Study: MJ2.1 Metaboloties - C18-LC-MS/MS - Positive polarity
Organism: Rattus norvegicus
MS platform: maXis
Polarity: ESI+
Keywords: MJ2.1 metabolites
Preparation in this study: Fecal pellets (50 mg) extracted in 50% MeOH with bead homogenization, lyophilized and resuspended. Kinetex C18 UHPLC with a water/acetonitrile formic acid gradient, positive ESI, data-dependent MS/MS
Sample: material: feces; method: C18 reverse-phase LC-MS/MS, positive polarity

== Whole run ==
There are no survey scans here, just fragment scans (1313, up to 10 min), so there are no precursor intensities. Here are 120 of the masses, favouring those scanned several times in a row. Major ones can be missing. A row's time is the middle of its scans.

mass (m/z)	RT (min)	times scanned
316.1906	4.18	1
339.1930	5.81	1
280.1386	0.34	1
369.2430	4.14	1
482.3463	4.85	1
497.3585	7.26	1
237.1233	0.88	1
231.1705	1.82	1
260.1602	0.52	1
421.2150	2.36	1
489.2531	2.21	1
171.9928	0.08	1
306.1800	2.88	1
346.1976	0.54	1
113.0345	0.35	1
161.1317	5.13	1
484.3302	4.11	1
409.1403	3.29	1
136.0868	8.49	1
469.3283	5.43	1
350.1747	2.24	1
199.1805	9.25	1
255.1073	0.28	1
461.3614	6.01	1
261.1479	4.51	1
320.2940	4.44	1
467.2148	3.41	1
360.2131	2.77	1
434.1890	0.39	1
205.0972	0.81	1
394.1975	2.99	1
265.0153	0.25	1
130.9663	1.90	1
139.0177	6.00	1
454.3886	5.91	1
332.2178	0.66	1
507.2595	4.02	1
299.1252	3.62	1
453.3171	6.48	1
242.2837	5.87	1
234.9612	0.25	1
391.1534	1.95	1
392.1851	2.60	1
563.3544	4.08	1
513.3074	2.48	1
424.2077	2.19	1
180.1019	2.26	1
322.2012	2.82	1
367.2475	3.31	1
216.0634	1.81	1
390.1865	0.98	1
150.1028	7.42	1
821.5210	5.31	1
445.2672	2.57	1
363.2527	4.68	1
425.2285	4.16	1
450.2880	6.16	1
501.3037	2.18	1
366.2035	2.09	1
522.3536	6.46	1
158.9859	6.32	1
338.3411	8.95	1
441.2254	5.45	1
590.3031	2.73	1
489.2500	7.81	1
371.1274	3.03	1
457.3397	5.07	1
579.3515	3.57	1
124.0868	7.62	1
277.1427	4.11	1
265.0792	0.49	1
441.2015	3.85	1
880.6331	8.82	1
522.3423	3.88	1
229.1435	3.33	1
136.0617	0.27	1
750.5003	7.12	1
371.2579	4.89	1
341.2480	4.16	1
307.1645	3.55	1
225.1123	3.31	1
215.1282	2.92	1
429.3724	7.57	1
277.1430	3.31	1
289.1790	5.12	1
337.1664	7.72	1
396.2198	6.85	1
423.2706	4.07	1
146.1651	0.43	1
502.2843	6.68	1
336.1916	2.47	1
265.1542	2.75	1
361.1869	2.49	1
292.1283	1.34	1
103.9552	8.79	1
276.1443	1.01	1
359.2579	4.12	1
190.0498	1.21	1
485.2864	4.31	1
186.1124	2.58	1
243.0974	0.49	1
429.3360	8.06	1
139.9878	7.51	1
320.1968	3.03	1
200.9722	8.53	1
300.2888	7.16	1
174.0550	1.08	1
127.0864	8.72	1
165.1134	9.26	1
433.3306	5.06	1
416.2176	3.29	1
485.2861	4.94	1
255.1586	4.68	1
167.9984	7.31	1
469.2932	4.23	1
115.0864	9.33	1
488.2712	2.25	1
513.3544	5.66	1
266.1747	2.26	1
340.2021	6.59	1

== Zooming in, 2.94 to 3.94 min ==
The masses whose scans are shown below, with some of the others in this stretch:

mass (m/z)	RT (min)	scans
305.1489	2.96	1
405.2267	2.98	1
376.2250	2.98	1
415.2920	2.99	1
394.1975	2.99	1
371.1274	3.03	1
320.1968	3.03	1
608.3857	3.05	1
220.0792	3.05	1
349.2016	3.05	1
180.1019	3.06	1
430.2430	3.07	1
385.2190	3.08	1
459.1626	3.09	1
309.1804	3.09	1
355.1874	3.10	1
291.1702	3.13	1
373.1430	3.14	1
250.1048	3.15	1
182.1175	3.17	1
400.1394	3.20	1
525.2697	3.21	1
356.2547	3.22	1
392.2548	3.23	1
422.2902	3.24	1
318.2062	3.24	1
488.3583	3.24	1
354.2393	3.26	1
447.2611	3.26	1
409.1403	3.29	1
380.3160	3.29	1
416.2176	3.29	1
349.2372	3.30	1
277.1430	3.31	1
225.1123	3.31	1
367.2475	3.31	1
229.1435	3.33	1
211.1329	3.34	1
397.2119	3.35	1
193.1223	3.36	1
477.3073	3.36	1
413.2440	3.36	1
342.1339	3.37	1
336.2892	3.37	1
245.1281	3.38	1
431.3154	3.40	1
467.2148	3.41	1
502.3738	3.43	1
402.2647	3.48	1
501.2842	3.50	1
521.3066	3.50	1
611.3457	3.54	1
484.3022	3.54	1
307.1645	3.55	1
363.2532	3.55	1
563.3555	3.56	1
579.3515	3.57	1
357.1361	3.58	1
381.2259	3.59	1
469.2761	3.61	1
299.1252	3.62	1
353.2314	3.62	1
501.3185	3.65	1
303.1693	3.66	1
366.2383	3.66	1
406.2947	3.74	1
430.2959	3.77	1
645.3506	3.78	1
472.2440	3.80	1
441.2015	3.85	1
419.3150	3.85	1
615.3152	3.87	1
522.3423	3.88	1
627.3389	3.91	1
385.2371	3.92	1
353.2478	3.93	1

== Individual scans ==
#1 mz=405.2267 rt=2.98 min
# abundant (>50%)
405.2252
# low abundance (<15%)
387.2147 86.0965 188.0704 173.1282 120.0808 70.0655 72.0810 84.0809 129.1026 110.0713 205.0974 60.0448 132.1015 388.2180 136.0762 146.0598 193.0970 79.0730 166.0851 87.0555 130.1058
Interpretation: By mass alone: 136.0762 C8H10NO+, 129.1026 C6H13N2O+, 120.0808 C8H10N+, 110.0713 C5H8N3+, 87.0555 C3H7N2O+, 86.0965 C5H12N+, 84.0809 C5H10N+, 72.0810 C4H10N+, 70.0655 C4H8N+, 60.0448 C2H6NO+. No confident formula. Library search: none.

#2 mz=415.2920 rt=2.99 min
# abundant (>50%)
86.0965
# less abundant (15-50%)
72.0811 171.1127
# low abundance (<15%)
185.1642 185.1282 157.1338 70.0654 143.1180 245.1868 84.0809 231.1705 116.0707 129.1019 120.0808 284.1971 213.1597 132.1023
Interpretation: C20H39N4O5+; most likely C20H38N4O5 as [M+H]+. No structure assigned. Estimated probability 0.94. Likely class: Polypeptides.
Structure candidates for C20H38N4O5 [M+H]+, most likely first:
  CCC(C)C(NC(=O)C(NC(=O)C(NC(=O)C(C)N)C(C)CC)C(C)C)C(=O)O (in silico) 0.07
  CCC(C)C(NC(=O)C(C)N)C(=O)NC(C(=O)NC(CC(C)C)C(=O)O)C(C)C (in silico) 0.03
  none of these 0.90
Assigned peaks:
  70.0654 = C4H8N+
  72.0811 = C4H10N+
  84.0809 = C5H10N+
  86.0965 = C5H12N+
  143.1180 = C7H15N2O+
  157.1338 = C8H17N2O+
  171.1127 = C8H15N2O2+
  185.1282 = C9H17N2O2+
  185.1642 = C10H21N2O+
  245.1868 = C12H25N2O3+

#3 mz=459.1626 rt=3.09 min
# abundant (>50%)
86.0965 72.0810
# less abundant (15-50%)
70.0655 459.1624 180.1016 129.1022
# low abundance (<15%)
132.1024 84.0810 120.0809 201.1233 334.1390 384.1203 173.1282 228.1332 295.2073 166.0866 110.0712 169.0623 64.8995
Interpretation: By mass alone: 166.0866 C9H12NO2+, 132.1024 C6H14NO2+, 129.1022 C6H13N2O+, 120.0809 C8H10N+, 110.0712 C5H8N3+, 86.0965 C5H12N+, 84.0810 C5H10N+, 72.0810 C4H10N+, 70.0655 C4H8N+. No confident formula. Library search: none.

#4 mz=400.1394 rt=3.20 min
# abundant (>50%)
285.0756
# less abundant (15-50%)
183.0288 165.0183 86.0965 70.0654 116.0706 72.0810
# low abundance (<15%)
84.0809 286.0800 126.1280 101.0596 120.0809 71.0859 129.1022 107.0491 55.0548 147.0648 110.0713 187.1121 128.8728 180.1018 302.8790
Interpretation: C21H22NO7+; most likely C21H21NO7 as [M+H]+. No structure assigned. Estimated probability 0.84.
Assigned peaks:
  55.0548 = C4H7+
  70.0654 = C4H8N+
  71.0859 = C5H11+
  72.0810 = C4H10N+
  84.0809 = C5H10N+
  86.0965 = C5H12N+
  101.0596 = C5H9O2+
  107.0491 = C7H7O+
  116.0706 = C5H10NO2+
  120.0809 = C8H10N+
  147.0648 = C6H11O4+
  165.0183 = C8H5O4+
  183.0288 = C8H7O5+
  285.0756 = C16H13O5+

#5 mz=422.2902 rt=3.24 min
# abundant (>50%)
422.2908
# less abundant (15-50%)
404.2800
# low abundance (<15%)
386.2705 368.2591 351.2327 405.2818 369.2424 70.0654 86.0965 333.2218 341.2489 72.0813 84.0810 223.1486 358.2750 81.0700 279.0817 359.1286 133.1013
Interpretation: Best ion formula, uncertain: C24H40NO5+. This scan alone may not settle the call. Estimated probability 0.78.
Assigned peaks:
  70.0654 = C4H8N+
  72.0813 = C4H10N+
  81.0700 = C6H9+
  84.0810 = C5H10N+
  86.0965 = C5H12N+
  223.1486 = C17H19+
  333.2218 = C24H29O+
  341.2489 = C23H33O2+
  351.2327 = C24H31O2+
  358.2750 = C23H36NO2+ (loss of CH2O2 + H2O)
  368.2591 = C24H34NO2+ (loss of 3 H2O)
  369.2424 = C24H33O3+ (loss of 2 H2O + NH3)
  386.2705 = C24H36NO3+ (loss of 2 H2O)
  404.2800 = C24H38NO4+ (loss of H2O)
  422.2908 = precursor

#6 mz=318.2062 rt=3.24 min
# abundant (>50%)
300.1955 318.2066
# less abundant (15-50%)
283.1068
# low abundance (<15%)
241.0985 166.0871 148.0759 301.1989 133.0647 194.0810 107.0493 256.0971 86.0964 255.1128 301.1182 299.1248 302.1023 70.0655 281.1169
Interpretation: The ion is C19H28NO3+. Estimated probability 0.99.
Assigned peaks:
  86.0964 = C5H12N+
  107.0493 = C7H7O+
  133.0647 = C9H9O+
  148.0759 = C9H10NO+
  166.0871 = C9H12NO2+
  194.0810 = C10H12NO3+
  300.1955 = C19H26NO2+ (loss of H2O)
  318.2066 = precursor

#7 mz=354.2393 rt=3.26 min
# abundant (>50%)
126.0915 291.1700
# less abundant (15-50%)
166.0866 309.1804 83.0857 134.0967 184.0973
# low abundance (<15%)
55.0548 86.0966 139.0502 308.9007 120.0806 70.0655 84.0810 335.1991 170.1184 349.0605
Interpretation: The ion is C18H32N3O4+. Estimated probability 0.96.
Assigned peaks:
  55.0548 = C4H7+
  83.0857 = C6H11+
  86.0966 = C5H12N+
  120.0806 = C8H10N+
  126.0915 = C7H12NO+
  134.0967 = C9H12N+
  139.0502 = C6H7N2O2+
  166.0866 = C9H12NO2+
  184.0973 = C9H14NO3+
  291.1700 = C16H23N2O3+
  309.1804 = C16H25N2O4+ (loss of C2H7N)

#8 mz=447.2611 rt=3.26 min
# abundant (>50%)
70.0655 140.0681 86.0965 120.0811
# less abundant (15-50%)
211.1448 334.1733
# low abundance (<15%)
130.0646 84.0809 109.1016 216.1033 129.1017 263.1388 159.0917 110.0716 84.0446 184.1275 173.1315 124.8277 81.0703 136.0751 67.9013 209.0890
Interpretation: By mass alone: 159.0917 C10H11N2+, 130.0646 C9H8N+, 120.0811 C8H10N+, 109.1016 C8H13+, 86.0965 C5H12N+, 84.0809 C5H10N+, 84.0446 C4H6NO+, 81.0703 C6H9+, 70.0655 C4H8N+. No confident formula. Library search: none.

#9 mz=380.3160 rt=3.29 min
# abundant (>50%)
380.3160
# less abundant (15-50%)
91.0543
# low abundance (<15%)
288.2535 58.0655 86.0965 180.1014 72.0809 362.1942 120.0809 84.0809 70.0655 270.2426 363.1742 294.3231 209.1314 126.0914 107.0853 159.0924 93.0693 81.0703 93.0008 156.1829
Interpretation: The ion is C23H42NO3+. Estimated probability 0.99.
Assigned peaks:
  58.0655 = C3H8N+
  70.0655 = C4H8N+
  72.0809 = C4H10N+
  81.0703 = C6H9+
  84.0809 = C5H10N+
  86.0965 = C5H12N+
  91.0543 = C7H7+
  93.0693 = C7H9+
  107.0853 = C8H11+
  120.0809 = C8H10N+
  126.0914 = C7H12NO+
  180.1014 = C10H14NO2+
  270.2426 = C16H32NO2+
  288.2535 = C16H34NO3+ (loss of C7H8)
  380.3160 = precursor

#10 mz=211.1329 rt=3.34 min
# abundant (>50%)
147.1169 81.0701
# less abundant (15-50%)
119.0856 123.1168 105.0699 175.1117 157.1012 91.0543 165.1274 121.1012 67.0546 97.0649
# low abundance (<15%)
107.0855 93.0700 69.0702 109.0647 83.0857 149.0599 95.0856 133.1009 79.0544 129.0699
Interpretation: A weak lead: FA 12:2;O2, C12H20O4, [M+H-H2O]+. Estimated probability 0.59.
Assigned peaks:
  67.0546 = C5H7+
  69.0702 = C5H9+
  79.0544 = C6H7+
  81.0701 = C6H9+
  83.0857 = C6H11+
  91.0543 = C7H7+
  93.0700 = C7H9+
  95.0856 = C7H11+
  97.0649 = C6H9O+
  105.0699 = C8H9+
  107.0855 = C8H11+
  109.0647 = C7H9O+
  119.0856 = C9H11+ (loss of C3H8O3)
  121.1012 = C9H13+ (loss of C3H6O3)
  123.1168 = C9H15+ (loss of C3H4O3)
  129.0699 = C10H9+
  133.1009 = C10H13+ (loss of C2H6O3)
  147.1169 = C11H15+ (loss of CH2O2 + H2O)
  149.0599 = C9H9O2+
  157.1012 = C12H13+ (loss of 3 H2O)
  165.1274 = C11H17O+ (loss of CH2O2)
  175.1117 = C12H15O+ (loss of 2 H2O)

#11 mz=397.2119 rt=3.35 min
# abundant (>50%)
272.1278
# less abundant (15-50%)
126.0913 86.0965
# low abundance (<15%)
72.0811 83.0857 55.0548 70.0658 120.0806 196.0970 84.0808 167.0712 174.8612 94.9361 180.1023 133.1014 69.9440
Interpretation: Best ion formula, uncertain: C23H29N2O4+. Estimated probability 0.67.
Assigned peaks:
  55.0548 = C4H7+
  70.0658 = C4H8N+
  72.0811 = C4H10N+
  83.0857 = C6H11+
  84.0808 = C5H10N+
  86.0965 = C5H12N+
  120.0806 = C8H10N+
  126.0913 = C7H12NO+
  133.1014 = C10H13+
  167.0712 = C9H11O3+
  180.1023 = C10H14NO2+
  196.0970 = C10H14NO3+
  272.1278 = C16H18NO3+

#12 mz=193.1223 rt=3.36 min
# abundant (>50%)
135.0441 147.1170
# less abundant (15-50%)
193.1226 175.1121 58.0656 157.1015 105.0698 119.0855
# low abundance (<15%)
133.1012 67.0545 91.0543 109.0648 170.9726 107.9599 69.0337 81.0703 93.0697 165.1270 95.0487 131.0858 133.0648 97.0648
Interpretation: Appears at about the same time as scan 10, and the two masses fit one molecule, C12H20O4, as [M+H-H2O]+ there and [M+H-2H2O]+ here. That would make the ion C12H17O2+.
Assigned peaks:
  67.0545 = C5H7+
  69.0337 = C4H5O+
  81.0703 = C6H9+
  91.0543 = C7H7+
  93.0697 = C7H9+
  95.0487 = C6H7O+ (loss of C6H10O)
  105.0698 = C8H9+ (loss of C4H8O2)
  109.0648 = C7H9O+ (loss of C5H8O)
  119.0855 = C9H11+ (loss of C3H6O2)
  131.0858 = C10H11+ (loss of C2H6O2)
  133.0648 = C9H9O+ (loss of C3H8O)
  133.1012 = C10H13+ (loss of C2H4O2)
  135.0441 = C8H7O2+ (loss of C4H10)
  147.1170 = C11H15+ (loss of CH2O2)
  157.1015 = C12H13+ (loss of 2 H2O)
  165.1270 = C11H17O+ (loss of CO)
  175.1121 = C12H15O+ (loss of H2O)
  193.1226 = precursor

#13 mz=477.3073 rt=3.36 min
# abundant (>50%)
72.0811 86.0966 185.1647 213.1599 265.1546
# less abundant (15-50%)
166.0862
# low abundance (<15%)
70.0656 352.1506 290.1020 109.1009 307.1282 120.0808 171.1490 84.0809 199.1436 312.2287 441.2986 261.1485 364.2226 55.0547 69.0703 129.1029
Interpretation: C25H41N4O5+; most likely C25H40N4O5 as [M+H]+. No structure assigned. Estimated probability 0.98. Likely class: Polypeptides.
Structure candidates for C25H40N4O5 [M+H]+, most likely first:
  CCC(C)C(N)C(=O)NC(C(=O)NC(C(=O)NC(Cc1ccccc1)C(=O)O)C(C)C)C(C)C (in silico) 0.19
  CC(C)CC(N)C(=O)NC(C(=O)NC(C(=O)NC(Cc1ccccc1)C(=O)O)C(C)C)C(C)C (in silico) 0.03
  none of these 0.78
Assigned peaks:
  70.0656 = C4H8N+
  72.0811 = C4H10N+
  84.0809 = C5H10N+
  86.0966 = C5H12N+
  109.1009 = C8H13+
  120.0808 = C8H10N+
  166.0862 = C9H12NO2+
  171.1490 = C9H19N2O+
  185.1647 = C10H21N2O+
  199.1436 = C10H19N2O2+
  213.1599 = C11H21N2O2+
  265.1546 = C14H21N2O3+
  290.1020 = C15H16NO5+
  307.1282 = C15H19N2O5+
  312.2287 = C16H30N3O3+

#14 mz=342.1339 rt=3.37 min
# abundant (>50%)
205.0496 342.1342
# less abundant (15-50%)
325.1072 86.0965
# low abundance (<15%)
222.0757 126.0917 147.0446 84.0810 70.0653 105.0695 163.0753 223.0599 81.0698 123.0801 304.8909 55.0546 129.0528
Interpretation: Level 4: C19H20NO5+.
Assigned peaks:
  55.0546 = C4H7+
  81.0698 = C6H9+
  105.0695 = C8H9+
  123.0801 = C8H11O+
  147.0446 = C9H7O2+
  163.0753 = C10H11O2+
  205.0496 = C11H9O4+
  222.0757 = C11H12NO4+
  223.0599 = C11H11O5+
  325.1072 = C19H17O5+ (loss of NH3)
  342.1342 = precursor

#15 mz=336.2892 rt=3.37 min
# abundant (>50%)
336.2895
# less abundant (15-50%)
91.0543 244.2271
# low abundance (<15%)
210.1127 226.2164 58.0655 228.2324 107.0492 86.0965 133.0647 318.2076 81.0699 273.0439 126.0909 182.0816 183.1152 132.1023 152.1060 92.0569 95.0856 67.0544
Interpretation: C21H38NO2+; most likely C21H38NO2 as [M]+. No structure assigned. Estimated probability 0.91. Likely class: Benzene and substituted derivatives.
Structure candidates for C21H38NO2 [M]+, most likely first:
  C[N+](C)(CCCCCCCCCCC(O)CO)Cc1ccccc1 (in silico) 0.19
  none of these 0.81
Assigned peaks:
  58.0655 = C3H8N+
  81.0699 = C6H9+
  86.0965 = C5H12N+
  91.0543 = C7H7+
  107.0492 = C7H7O+
  126.0909 = C7H12NO+
  133.0647 = C9H9O+
  226.2164 = C14H28NO+
  228.2324 = C14H30NO+
  244.2271 = C14H30NO2+ (loss of C7H8)
  336.2895 = precursor

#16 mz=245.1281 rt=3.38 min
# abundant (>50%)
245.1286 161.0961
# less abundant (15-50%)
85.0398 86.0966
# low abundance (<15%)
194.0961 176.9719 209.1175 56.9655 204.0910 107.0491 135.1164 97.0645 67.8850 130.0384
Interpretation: The ion is C14H17N2O2+. Estimated probability 0.99.
Assigned peaks:
  85.0398 = C3H5N2O+
  86.0966 = C5H12N+
  97.0645 = C6H9O+
  107.0491 = C7H7O+
  135.1164 = C10H15+
  161.0961 = C11H13O+ (loss of C3H4N2O)
  245.1286 = precursor

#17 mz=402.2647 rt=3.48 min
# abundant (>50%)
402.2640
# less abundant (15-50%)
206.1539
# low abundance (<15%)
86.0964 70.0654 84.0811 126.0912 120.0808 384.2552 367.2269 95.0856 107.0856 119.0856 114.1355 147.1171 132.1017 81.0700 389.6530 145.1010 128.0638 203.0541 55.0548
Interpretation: Best ion formula, uncertain: C24H36NO4+. This scan alone may not settle the call. Estimated probability 0.77.
Structure candidates for C24H35NO4 [M+H]+, most likely first:
  Aspochalasin D, CC1=CC2C=C(C)C(C)C3C(CC(C)C)N=C(O)C23C(=O)C=CC(O)C(O)CC1 0.08
  Aspochalasin M, CC1=CC2C=C(C)C(C)C3C(CC(C)C)NC(=O)C23C(=O)CCC(O)C(=O)CC1 0.04
  Aspochalasin J, CC1=CC2C=C(C)C(C)C3C(CC(C)C)NC(=O)C23OC(=O)C=CC(O)CCC1 0.03
  Aspochalasin S, CC1=CC2C=C(C)C(C)C3C(CC(C)C)NC(=O)C23C(=O)CC(O)C(=O)CCC1 0.03
  none of these 0.82
Assigned peaks:
  55.0548 = C4H7+
  70.0654 = C4H8N+
  81.0700 = C6H9+
  84.0811 = C5H10N+
  86.0964 = C5H12N+
  95.0856 = C7H11+
  107.0856 = C8H11+
  119.0856 = C9H11+
  120.0808 = C8H10N+
  126.0912 = C7H12NO+
  132.1017 = C6H14NO2+
  145.1010 = C11H13+
  147.1171 = C11H15+
  206.1539 = C13H20NO+
  367.2269 = C24H31O3+ (loss of H2O + NH3)
  402.2640 = precursor

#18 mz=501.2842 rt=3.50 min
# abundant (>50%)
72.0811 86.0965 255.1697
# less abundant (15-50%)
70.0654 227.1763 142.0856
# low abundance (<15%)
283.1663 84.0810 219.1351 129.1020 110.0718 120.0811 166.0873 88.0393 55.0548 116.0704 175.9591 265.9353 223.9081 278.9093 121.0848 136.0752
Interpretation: By mass alone: 120.0811 C8H10N+, 116.0704 C5H10NO2+, 88.0393 C3H6NO2+, 86.0965 C5H12N+, 84.0810 C5H10N+, 72.0811 C4H10N+, 70.0654 C4H8N+, 55.0548 C4H7+. No confident formula. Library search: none.

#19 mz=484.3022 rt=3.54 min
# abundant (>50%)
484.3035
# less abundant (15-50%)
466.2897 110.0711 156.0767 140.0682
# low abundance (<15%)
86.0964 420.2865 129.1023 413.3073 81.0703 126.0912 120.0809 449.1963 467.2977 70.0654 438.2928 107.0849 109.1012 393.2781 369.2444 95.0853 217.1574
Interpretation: Neutral losses: CH2O2 + H2O to 420.2865. By mass alone: 156.0767 C6H10N3O2+, 129.1023 C6H13N2O+, 126.0912 C7H12NO+, 120.0809 C8H10N+, 110.0711 C5H8N3+, 109.1012 C8H13+, 107.0849 C8H11+, 95.0853 C7H11+, 86.0964 C5H12N+, 81.0703 C6H9+, 70.0654 C4H8N+. No confident formula. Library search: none.

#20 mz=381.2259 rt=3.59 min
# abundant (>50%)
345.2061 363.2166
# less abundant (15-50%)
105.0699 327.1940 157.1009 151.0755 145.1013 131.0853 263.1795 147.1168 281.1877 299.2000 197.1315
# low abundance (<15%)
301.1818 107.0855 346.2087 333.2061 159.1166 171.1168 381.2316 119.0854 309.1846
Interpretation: Best ion formula, uncertain: C21H33O6+. Estimated probability 0.78. Likely class: Steroids and steroid derivatives.
Assigned peaks:
  105.0699 = C8H9+
  107.0855 = C8H11+
  119.0854 = C9H11+
  131.0853 = C10H11+
  145.1013 = C11H13+
  147.1168 = C11H15+
  151.0755 = C9H11O2+
  157.1009 = C12H13+
  159.1166 = C12H15+
  171.1168 = C13H15+
  197.1315 = C15H17+
  263.1795 = C20H23+
  299.2000 = C20H27O2+
  309.1846 = C21H25O2+
  327.1940 = C21H27O3+ (loss of 3 H2O)
  333.2061 = C20H29O4+ (loss of CH4O2)
  345.2061 = C21H29O4+ (loss of 2 H2O)
  363.2166 = C21H31O5+ (loss of H2O)
  381.2316 = precursor

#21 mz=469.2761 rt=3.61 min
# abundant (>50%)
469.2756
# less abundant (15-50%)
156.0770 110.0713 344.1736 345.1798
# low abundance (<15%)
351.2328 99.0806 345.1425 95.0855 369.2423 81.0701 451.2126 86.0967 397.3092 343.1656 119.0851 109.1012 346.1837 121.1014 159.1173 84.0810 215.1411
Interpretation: By mass alone: 159.1173 C12H15+, 121.1014 C9H13+, 119.0851 C9H11+, 110.0713 C5H8N3+, 109.1012 C8H13+, 99.0806 C6H11O+, 95.0855 C7H11+, 86.0967 C5H12N+, 84.0810 C5H10N+, 81.0701 C6H9+. No confident formula. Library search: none.

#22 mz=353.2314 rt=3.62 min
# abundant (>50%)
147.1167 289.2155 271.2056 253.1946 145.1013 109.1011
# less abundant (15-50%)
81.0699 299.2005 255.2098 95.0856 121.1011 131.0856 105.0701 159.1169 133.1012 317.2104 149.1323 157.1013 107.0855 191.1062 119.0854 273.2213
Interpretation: The ion is C20H33O5+. Estimated probability 0.97.
Assigned peaks:
  81.0699 = C6H9+
  95.0856 = C7H11+
  105.0701 = C8H9+
  107.0855 = C8H11+
  109.1011 = C8H13+
  119.0854 = C9H11+
  121.1011 = C9H13+
  131.0856 = C10H11+
  133.1012 = C10H13+
  145.1013 = C11H13+
  147.1167 = C11H15+
  149.1323 = C11H17+
  157.1013 = C12H13+
  159.1169 = C12H15+
  191.1062 = C12H15O2+
  253.1946 = C19H25+
  255.2098 = C19H27+
  271.2056 = C19H27O+
  273.2213 = C19H29O+ (loss of CH4O4)
  289.2155 = C19H29O2+ (loss of CH2O2 + H2O)
  299.2005 = C20H27O2+ (loss of 3 H2O)
  317.2104 = C20H29O3+ (loss of 2 H2O)

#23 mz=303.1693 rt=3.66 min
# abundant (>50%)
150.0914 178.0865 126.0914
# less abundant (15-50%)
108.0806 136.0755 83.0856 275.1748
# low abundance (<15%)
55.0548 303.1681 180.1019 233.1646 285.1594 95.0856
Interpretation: The ion is C17H23N2O3+. Estimated probability 0.99.
Assigned peaks:
  55.0548 = C4H7+
  83.0856 = C6H11+
  108.0806 = C7H10N+
  126.0914 = C7H12NO+
  136.0755 = C8H10NO+
  150.0914 = C9H12NO+
  178.0865 = C10H12NO2+
  180.1019 = C10H14NO2+
  233.1646 = C14H21N2O+ (loss of C3H2O2)
  275.1748 = C16H23N2O2+ (loss of CO)
  303.1681 = precursor

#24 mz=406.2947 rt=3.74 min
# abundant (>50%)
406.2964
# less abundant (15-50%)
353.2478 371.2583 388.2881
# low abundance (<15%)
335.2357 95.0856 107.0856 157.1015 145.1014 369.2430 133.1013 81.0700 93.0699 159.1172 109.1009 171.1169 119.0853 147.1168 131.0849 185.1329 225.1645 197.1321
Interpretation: C24H40NO4+; most likely C24H36O4 as [M+NH4]+. No structure assigned. Estimated probability 0.82.
Assigned peaks:
  81.0700 = C6H9+
  93.0699 = C7H9+
  95.0856 = C7H11+
  107.0856 = C8H11+
  109.1009 = C8H13+
  119.0853 = C9H11+
  131.0849 = C10H11+
  133.1013 = C10H13+
  145.1014 = C11H13+
  147.1168 = C11H15+
  157.1015 = C12H13+
  159.1172 = C12H15+
  171.1169 = C13H15+
  185.1329 = C14H17+
  197.1321 = C15H17+
  335.2357 = C24H31O+
  353.2478 = C24H33O2+ (loss of 2 H2O + NH3)
  371.2583 = C24H35O3+ (loss of H2O + NH3)
  406.2964 = precursor

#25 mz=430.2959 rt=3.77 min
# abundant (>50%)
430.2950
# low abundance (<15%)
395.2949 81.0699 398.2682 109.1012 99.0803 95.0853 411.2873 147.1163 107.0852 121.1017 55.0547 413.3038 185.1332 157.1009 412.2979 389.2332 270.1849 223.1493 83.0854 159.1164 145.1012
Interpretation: Best ion formula, uncertain: C26H40NO4+. This scan alone may not settle the call. Estimated probability 0.83.
Assigned peaks:
  55.0547 = C4H7+
  81.0699 = C6H9+
  83.0854 = C6H11+
  95.0853 = C7H11+
  99.0803 = C6H11O+
  107.0852 = C8H11+
  109.1012 = C8H13+
  121.1017 = C9H13+
  145.1012 = C11H13+
  147.1163 = C11H15+
  157.1009 = C12H13+
  159.1164 = C12H15+
  185.1332 = C14H17+
  270.1849 = C18H24NO+
  398.2682 = C25H36NO3+ (loss of CH4O)
  430.2950 = precursor

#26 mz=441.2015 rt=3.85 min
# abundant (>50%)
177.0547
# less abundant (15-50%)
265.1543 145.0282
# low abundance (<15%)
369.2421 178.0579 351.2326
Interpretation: C24H28N2O6, [M+H]+: Diferuloyl putrescine or an isomer (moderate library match). COc1cc(C=CC(=O)NCCCCNC(=O)C=Cc2ccc(O)c(OC)c2)ccc1O.
Assigned peaks:
  145.0282 = C9H5O2+
  177.0547 = C10H9O3+
  265.1543 = C14H21N2O3+

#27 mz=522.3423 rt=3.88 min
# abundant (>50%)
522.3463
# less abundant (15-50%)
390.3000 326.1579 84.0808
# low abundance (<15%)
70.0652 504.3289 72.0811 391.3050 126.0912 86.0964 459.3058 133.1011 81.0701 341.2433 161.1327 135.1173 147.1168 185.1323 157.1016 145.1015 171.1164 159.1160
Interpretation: Neutral losses: C5H8O4 to 390.3000. By mass alone: 171.1164 C13H15+, 161.1327 C12H17+, 157.1016 C12H13+, 147.1168 C11H15+, 145.1015 C11H13+, 135.1173 C10H15+, 133.1011 C10H13+, 126.0912 C7H12NO+, 86.0964 C5H12N+, 84.0808 C5H10N+, 81.0701 C6H9+, 72.0811 C4H10N+, 70.0652 C4H8N+. No confident formula. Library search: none.

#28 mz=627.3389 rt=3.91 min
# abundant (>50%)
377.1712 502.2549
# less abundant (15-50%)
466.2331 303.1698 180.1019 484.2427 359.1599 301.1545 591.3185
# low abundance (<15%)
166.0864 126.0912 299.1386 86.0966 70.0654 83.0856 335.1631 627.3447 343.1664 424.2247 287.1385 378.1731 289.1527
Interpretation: C33H47N4O8+; most likely C33H46N4O8 as [M+H]+. No structure assigned. Estimated probability 0.91. Likely class: Tetrapyrroles and derivatives.
Assigned peaks:
  70.0654 = C4H8N+
  83.0856 = C6H11+
  86.0966 = C5H12N+
  126.0912 = C7H12NO+
  166.0864 = C9H12NO2+
  180.1019 = C10H14NO2+
  287.1385 = C16H19N2O3+
  299.1386 = C17H19N2O3+
  301.1545 = C17H21N2O3+
  303.1698 = C17H23N2O3+
  335.1631 = C22H23O3+
  343.1664 = C19H23N2O4+
  359.1599 = C19H23N2O5+
  377.1712 = C19H25N2O6+
  466.2331 = C26H32N3O5+
  484.2427 = C26H34N3O6+
  502.2549 = C26H36N3O7+
  591.3185 = C33H43N4O6+ (loss of 2 H2O)
  627.3447 = precursor

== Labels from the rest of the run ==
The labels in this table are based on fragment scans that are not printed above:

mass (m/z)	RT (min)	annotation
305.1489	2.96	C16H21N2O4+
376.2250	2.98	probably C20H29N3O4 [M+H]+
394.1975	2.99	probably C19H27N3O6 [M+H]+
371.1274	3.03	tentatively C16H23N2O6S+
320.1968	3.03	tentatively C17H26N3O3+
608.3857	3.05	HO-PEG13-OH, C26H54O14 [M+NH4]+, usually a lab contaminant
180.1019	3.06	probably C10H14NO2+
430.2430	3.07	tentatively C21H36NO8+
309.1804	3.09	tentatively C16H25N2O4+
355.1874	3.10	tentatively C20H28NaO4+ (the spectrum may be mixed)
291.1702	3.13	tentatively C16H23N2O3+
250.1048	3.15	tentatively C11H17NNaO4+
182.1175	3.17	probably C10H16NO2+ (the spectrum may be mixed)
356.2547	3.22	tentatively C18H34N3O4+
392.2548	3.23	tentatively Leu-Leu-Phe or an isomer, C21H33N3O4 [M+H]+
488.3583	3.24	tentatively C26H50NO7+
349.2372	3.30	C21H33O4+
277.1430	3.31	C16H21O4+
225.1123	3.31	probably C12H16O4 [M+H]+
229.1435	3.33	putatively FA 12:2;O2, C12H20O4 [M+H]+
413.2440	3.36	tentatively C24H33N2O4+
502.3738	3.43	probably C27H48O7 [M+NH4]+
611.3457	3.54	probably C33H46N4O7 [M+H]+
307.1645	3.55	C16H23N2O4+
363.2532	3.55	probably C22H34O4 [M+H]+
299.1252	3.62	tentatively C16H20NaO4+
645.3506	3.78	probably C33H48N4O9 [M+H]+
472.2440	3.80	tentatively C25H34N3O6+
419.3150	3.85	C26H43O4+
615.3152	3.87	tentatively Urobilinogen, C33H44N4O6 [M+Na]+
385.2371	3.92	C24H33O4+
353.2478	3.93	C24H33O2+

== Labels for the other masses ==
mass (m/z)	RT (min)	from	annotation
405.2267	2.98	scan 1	not assigned
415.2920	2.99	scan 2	probably C20H38N4O5 [M+H]+
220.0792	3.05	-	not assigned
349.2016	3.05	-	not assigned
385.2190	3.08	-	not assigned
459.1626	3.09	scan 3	not assigned
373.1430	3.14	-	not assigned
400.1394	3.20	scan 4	probably C21H21NO7 [M+H]+
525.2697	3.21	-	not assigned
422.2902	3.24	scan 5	tentatively C24H40NO5+
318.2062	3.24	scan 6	C19H28NO3+
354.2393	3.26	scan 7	C18H32N3O4+
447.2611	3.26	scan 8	not assigned
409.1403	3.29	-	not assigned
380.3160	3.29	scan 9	C23H42NO3+
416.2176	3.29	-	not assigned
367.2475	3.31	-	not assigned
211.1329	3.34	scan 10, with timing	probably [M+H-H2O]+ of the molecule that gives 229.1435 (putatively FA 12:2;O2)
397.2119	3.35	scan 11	tentatively C23H29N2O4+
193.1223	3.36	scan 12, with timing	probably [M+H-2H2O]+ of the molecule that gives 229.1435 (putatively FA 12:2;O2)
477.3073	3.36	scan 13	probably C25H40N4O5 [M+H]+
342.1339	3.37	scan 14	C19H20NO5+
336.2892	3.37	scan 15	probably C21H38NO2 [M]+
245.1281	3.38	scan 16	C14H17N2O2+
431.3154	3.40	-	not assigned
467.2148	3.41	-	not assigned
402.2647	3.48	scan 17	tentatively C24H36NO4+
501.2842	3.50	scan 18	not assigned
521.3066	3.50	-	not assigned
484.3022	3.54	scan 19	not assigned
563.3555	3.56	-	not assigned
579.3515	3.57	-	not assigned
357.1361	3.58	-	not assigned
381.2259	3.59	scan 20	tentatively C21H33O6+
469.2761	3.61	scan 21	not assigned
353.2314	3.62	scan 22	C20H33O5+
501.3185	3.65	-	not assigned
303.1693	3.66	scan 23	C17H23N2O3+
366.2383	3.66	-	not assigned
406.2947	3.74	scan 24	probably C24H36O4 [M+NH4]+
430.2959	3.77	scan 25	tentatively C26H40NO4+
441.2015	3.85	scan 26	tentatively Diferuloyl putrescine or an isomer, C24H28N2O6 [M+H]+
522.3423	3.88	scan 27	not assigned
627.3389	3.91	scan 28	probably C33H46N4O8 [M+H]+

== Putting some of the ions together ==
- At 3.33 min, 3 masses probably come from one molecule, putatively FA 12:2;O2 (C12H20O4): 229.1435 [M+H]+, 211.1329 [M+H-H2O]+ and 193.1223 [M+H-2H2O]+.